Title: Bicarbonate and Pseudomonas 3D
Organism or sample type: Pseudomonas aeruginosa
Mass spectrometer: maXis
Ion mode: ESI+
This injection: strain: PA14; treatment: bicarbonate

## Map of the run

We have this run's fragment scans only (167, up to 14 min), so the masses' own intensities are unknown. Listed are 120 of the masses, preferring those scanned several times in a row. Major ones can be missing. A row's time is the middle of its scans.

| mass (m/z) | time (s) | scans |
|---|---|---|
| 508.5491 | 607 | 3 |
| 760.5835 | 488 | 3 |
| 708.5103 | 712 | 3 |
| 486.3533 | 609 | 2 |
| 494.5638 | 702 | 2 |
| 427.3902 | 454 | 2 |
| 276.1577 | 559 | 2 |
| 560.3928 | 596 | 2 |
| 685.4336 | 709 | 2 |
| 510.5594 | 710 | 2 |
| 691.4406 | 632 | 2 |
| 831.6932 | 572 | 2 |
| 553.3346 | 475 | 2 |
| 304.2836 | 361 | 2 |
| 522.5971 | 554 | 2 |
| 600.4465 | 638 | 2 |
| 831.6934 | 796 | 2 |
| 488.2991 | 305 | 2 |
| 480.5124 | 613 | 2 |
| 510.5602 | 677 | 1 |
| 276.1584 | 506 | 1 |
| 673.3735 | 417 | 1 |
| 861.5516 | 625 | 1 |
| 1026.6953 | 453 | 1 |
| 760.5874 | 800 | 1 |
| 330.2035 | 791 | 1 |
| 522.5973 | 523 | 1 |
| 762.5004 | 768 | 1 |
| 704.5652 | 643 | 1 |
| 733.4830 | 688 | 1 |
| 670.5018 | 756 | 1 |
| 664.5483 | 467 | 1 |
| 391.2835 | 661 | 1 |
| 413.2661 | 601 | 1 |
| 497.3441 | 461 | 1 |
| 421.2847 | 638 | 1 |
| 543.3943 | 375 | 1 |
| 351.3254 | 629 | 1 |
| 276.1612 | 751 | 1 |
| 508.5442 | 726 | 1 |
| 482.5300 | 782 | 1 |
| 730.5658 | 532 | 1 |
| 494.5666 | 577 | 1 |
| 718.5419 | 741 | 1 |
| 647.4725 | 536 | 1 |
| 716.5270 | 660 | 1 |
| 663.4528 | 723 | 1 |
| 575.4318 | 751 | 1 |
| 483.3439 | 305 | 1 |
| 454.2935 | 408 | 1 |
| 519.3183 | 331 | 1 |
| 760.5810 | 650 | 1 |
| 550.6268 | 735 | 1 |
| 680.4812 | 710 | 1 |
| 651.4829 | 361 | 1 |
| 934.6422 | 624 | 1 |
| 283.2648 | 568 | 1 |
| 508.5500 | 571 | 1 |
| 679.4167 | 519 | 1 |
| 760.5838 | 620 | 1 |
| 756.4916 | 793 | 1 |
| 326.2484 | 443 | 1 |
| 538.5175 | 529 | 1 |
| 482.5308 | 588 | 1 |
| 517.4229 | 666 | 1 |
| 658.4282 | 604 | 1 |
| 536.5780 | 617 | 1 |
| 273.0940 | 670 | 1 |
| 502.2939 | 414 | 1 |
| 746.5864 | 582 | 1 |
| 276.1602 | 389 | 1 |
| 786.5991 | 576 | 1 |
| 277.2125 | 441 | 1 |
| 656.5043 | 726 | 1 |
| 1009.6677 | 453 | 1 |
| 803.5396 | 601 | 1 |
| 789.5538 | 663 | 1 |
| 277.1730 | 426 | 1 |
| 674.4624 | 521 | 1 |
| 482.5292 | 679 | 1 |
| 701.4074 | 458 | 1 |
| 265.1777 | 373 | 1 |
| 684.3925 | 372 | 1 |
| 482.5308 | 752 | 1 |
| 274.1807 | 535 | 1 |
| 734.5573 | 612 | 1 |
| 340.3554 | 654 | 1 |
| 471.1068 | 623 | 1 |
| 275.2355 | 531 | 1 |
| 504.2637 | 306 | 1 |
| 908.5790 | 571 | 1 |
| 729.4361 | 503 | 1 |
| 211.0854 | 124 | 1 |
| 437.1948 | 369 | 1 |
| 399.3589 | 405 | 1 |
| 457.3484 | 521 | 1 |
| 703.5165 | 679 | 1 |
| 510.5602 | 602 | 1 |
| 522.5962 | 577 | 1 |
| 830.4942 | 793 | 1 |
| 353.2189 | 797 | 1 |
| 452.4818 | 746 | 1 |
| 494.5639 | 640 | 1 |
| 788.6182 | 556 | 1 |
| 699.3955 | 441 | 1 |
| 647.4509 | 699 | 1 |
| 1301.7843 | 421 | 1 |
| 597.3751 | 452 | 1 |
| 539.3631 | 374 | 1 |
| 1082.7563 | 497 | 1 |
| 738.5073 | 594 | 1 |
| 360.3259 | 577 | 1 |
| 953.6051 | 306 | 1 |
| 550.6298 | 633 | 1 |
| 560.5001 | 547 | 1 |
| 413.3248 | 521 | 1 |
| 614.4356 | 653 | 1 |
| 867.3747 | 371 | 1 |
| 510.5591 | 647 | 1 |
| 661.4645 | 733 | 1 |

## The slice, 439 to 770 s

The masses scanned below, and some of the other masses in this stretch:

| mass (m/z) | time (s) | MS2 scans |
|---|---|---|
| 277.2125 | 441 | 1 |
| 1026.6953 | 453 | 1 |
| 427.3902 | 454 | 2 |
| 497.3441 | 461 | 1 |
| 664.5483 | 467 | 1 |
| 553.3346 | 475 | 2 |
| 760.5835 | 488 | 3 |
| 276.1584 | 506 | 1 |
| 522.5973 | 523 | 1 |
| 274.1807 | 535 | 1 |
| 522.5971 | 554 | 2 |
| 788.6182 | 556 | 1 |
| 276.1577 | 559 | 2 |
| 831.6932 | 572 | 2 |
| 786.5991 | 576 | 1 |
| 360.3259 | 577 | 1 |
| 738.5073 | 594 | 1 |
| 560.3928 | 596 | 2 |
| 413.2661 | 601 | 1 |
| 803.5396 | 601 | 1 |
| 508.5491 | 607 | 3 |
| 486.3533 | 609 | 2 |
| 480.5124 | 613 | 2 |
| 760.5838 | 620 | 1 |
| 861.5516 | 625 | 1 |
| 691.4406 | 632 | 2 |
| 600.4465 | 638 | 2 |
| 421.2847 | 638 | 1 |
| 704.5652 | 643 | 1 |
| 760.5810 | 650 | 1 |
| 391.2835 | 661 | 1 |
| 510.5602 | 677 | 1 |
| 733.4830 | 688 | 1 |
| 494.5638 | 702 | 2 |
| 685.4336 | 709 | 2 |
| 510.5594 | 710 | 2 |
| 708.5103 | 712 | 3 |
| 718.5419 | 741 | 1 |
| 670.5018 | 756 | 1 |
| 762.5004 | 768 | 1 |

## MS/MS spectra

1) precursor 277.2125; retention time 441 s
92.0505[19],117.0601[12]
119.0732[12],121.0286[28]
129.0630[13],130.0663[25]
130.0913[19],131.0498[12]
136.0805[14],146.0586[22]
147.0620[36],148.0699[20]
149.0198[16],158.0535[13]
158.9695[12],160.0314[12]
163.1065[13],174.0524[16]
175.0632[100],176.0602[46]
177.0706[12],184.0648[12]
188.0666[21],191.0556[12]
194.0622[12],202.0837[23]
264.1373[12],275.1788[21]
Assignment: Small ions: 163.1065 C6H15N2O3+. No formula scored well. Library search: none.

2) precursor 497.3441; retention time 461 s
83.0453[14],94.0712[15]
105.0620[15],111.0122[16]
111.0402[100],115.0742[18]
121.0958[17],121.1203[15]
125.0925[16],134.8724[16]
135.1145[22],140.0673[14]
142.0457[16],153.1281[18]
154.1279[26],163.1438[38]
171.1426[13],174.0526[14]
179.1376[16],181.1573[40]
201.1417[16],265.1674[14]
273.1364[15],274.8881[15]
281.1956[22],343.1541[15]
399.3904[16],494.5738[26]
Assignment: Small ions: 153.1281 C10H17O+, 121.0958 C4H13N2O2+. No formula scored well. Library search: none.

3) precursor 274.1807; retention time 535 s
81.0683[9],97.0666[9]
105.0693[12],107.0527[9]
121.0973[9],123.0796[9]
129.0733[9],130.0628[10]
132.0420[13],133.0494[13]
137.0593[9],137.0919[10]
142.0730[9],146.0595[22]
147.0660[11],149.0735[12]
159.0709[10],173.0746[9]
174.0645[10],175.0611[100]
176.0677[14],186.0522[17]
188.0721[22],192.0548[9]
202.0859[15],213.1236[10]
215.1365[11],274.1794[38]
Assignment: Ion C17H24NO2+, likely [M+H]+ of C17H23NO2; structure open. (p = 0.90).
Possible structures for C17H23NO2 [M+H]+ (probability):
  3-hydroxy-2-octyl-1H-quinolin-4-one, CCCCCCCCc1nc2ccccc2c(O)c1O (in silico), p=8%
  1-hydroxy-2-octylquinolin-4-one, CCCCCCCCc1cc(=O)c2ccccc2n1O, p=4%
  something else, p=88%
Fragment ions:
  274.1794 precursor
  202.0859 C12H12NO2+ (loss of C5H12)
  175.0611 C10H9NO2+•
  146.0595 C9H8NO+
  137.0593 C8H9O2+
  123.0796 C8H11O+
  105.0693 C8H9+

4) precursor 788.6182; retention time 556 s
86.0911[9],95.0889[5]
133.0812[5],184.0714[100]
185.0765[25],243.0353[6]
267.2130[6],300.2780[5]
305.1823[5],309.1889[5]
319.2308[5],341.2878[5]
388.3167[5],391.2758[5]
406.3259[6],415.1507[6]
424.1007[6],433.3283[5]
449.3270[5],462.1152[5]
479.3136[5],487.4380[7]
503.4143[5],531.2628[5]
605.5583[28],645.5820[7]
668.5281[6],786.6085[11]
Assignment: phosphatidylcholine; PC 36:1; C44H86NO8P; [M+H]+.
Fragment ions:
  645.5820 C42H77O4+
  605.5583 C36H78O4P+
  479.3136 C24H48O7P+
  433.3283 C27H45O4+

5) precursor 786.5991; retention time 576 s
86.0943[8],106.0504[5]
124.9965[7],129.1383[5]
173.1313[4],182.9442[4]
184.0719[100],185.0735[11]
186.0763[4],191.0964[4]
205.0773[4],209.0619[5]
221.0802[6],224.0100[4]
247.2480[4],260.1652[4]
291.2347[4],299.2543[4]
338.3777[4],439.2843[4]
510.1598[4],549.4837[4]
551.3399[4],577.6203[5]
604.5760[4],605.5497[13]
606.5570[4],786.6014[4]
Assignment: [M+H]+ of PC 36:2, C44H84NO8P (rule-based lipid annotation).
Fragment ions:
  786.6014 precursor
  605.5497 C39H73O4+
  549.4837 C35H65O4+
  338.3777 C23H48N+
  224.0100 C9H7NO4P+
  221.0802 C12H13O4+
  184.0719 C5H15NO4P+
  106.0504 C3H8NO3+

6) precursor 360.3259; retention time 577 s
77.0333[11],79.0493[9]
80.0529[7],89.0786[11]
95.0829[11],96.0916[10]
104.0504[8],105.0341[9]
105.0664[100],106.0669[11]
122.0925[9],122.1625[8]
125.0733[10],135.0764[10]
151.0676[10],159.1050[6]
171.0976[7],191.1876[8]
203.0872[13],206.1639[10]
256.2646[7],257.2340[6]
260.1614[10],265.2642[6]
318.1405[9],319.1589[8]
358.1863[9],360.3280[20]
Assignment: Composition C24H42NO+; not identified further. Much of the strong signal is not assigned to this ion.

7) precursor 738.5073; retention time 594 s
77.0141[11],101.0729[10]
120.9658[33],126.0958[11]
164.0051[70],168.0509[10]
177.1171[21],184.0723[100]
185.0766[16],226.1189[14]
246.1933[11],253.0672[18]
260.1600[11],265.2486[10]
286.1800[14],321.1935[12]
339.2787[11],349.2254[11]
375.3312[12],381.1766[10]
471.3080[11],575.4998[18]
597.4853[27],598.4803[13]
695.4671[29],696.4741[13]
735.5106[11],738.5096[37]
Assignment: Tentative composition C39H74NNaO8P+. (p = 0.57).
Fragment ions:
  738.5096 precursor
  286.1800 C18H24NO2+
  265.2486 C16H34NaO+
  260.1600 C14H23NNaO2+

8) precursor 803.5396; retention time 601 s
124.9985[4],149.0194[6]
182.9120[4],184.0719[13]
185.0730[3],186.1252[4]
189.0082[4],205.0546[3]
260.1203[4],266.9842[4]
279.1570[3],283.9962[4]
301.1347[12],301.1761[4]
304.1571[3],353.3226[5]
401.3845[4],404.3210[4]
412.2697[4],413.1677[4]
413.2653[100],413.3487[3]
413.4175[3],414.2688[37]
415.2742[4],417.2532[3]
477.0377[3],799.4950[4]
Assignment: Tentative composition C48H76NaO8+. (p = 0.81)

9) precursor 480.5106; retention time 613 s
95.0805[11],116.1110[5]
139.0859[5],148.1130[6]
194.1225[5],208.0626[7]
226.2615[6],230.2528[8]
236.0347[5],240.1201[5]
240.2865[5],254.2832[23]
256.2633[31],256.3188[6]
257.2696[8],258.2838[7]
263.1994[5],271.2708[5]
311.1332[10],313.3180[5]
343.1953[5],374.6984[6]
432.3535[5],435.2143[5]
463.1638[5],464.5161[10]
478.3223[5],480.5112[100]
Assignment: Tentative composition C32H66NO+. This scan alone may not settle the call.

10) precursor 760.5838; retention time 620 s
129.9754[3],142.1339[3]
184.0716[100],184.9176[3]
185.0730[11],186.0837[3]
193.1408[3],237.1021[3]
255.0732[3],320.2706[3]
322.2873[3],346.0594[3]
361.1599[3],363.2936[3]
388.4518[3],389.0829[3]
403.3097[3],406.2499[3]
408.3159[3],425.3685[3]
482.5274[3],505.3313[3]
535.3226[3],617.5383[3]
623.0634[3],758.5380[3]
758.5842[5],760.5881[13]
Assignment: phosphatidylcholine; PC 34:1; C42H82NO8P; [M+H]+.
Fragment ions:
  184.0716 C5H15NO4P+

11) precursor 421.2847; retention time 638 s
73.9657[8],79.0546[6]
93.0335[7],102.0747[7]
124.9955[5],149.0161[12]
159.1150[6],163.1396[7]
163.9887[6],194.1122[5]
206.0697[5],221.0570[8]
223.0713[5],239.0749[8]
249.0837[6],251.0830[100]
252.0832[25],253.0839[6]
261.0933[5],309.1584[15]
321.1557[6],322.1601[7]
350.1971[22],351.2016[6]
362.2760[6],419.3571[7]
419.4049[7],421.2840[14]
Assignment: Ion C27H37N2O2+, likely [M+H]+ of C27H36N2O2; structure open. (p = 0.74).
Possible structures for C27H36N2O2 [M+H]+ (probability):
  CCCCC(CC)CNc1ccc(NCCC(C)C)c2c1C(=O)c1ccccc1C2=O, p=15%
  1-(2-ethylhexylamino)-4-(pentylamino)anthracene-9,10-dione, CCCCCNc1ccc(NCC(CC)CCCC)c2c1C(=O)c1ccccc1C2=O, p=12%
  something else, p=73%
Fragment ions:
  421.2840 precursor
  350.1971 C22H26N2O2+•
  309.1584 C19H21N2O2+
  251.0830 C15H11N2O2+
  93.0335 C6H5O+
  79.0546 C6H7+

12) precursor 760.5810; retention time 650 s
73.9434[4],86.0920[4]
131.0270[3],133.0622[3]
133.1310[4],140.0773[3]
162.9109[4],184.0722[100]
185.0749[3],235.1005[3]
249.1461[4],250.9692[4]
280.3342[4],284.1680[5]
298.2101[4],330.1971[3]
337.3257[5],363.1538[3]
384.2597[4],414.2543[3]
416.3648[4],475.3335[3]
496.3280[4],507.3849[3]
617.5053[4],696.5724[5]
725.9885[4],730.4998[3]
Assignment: PC 34:1, C42H82NO8P, [M+H]+; phosphatidylcholine by its class-specific fragments.
Fragment ions:
  617.5053 C39H70O3P+
  184.0722 C5H15NO4P+

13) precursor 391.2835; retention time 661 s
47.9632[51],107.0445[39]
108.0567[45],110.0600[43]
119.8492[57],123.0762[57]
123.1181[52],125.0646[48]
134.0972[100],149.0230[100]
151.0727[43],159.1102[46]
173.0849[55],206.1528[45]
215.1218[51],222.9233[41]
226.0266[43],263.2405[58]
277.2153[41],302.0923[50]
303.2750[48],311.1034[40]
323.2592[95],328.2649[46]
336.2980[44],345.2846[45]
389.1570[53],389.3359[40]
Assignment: Tentative composition C24H39O4+. Much of the strong signal is not assigned to this ion.

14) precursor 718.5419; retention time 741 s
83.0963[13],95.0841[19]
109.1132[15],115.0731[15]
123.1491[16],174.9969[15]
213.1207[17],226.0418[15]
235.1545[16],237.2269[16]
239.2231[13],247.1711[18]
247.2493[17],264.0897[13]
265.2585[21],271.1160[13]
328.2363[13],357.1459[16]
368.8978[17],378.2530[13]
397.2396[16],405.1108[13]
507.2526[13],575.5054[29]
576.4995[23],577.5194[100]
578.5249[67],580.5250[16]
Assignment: phosphatidylethanolamine; PE 34:1; C39H76NO8P; [M+H]+.
Fragment ions:
  578.5249 C33H73NO4P+
  577.5194 C37H69O4+
  576.4995 C36H66NO4+
  575.5054 C37H67O4+
  264.0897 C14H17O3P+•
  235.1545 C11H23O5+
  95.0841 C7H11+

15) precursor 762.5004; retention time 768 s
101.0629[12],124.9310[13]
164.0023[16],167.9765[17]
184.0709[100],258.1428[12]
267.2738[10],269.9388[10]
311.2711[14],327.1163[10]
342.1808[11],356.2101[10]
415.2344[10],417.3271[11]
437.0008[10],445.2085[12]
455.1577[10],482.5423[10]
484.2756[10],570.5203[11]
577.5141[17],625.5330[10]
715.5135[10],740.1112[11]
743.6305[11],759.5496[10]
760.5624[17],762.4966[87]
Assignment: Tentative composition C41H74NNaO8P+. This ion alone may not settle the call. (p = 0.57).
Fragment ions:
  762.4966 precursor
  484.2756 C23H44NNaO6P+
  445.2085 C23H35NaO5P+

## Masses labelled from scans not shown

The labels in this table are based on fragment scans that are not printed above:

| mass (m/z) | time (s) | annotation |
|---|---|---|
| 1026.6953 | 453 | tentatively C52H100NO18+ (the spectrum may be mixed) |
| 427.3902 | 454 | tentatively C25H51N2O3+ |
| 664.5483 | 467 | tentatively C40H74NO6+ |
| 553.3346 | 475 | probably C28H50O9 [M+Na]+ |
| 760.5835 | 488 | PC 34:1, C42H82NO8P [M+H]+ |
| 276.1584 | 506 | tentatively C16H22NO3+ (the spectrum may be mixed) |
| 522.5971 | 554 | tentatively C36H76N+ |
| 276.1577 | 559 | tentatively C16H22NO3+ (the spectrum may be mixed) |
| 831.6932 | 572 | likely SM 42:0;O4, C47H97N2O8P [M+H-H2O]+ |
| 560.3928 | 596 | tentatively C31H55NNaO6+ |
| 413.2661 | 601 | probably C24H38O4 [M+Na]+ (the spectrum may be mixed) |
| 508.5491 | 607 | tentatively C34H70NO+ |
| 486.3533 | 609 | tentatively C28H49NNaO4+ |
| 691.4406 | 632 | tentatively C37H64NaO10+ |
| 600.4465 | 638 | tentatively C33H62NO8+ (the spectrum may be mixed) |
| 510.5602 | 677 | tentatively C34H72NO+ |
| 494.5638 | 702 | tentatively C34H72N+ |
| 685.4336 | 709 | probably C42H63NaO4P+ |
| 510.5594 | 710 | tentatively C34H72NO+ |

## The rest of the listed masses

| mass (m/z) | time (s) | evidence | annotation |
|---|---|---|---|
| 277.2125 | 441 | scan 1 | unassigned |
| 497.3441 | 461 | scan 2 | unassigned |
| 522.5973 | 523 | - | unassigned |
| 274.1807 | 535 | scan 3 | probably C17H23NO2 [M+H]+ |
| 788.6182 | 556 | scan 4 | PC 36:1, C44H86NO8P [M+H]+ |
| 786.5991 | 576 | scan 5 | PC 36:2, C44H84NO8P [M+H]+ |
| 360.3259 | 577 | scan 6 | probably C24H42NO+ (the spectrum may be mixed) |
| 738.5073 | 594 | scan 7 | tentatively C39H74NNaO8P+ |
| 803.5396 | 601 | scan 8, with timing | probably [2M+Na]+ of the molecule that gives 413.2661 (C24H38O4) |
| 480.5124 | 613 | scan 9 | tentatively C32H66NO+ |
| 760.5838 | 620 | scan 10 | PC 34:1, C42H82NO8P [M+H]+ |
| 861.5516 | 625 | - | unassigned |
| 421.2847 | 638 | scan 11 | probably C27H36N2O2 [M+H]+ |
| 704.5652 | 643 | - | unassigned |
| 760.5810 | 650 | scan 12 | PC 34:1, C42H82NO8P [M+H]+ |
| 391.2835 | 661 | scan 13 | tentatively C24H39O4+ (the spectrum may be mixed) |
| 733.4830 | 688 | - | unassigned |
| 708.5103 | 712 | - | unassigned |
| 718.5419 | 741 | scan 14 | PE 34:1, C39H76NO8P [M+H]+ |
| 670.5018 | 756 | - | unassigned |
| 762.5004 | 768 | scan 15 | tentatively C41H74NNaO8P+ |

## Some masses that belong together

- At 601 s, 2 masses probably come from one molecule, C24H38O4: 413.2661 [M+Na]+ and 803.5396 [2M+Na]+.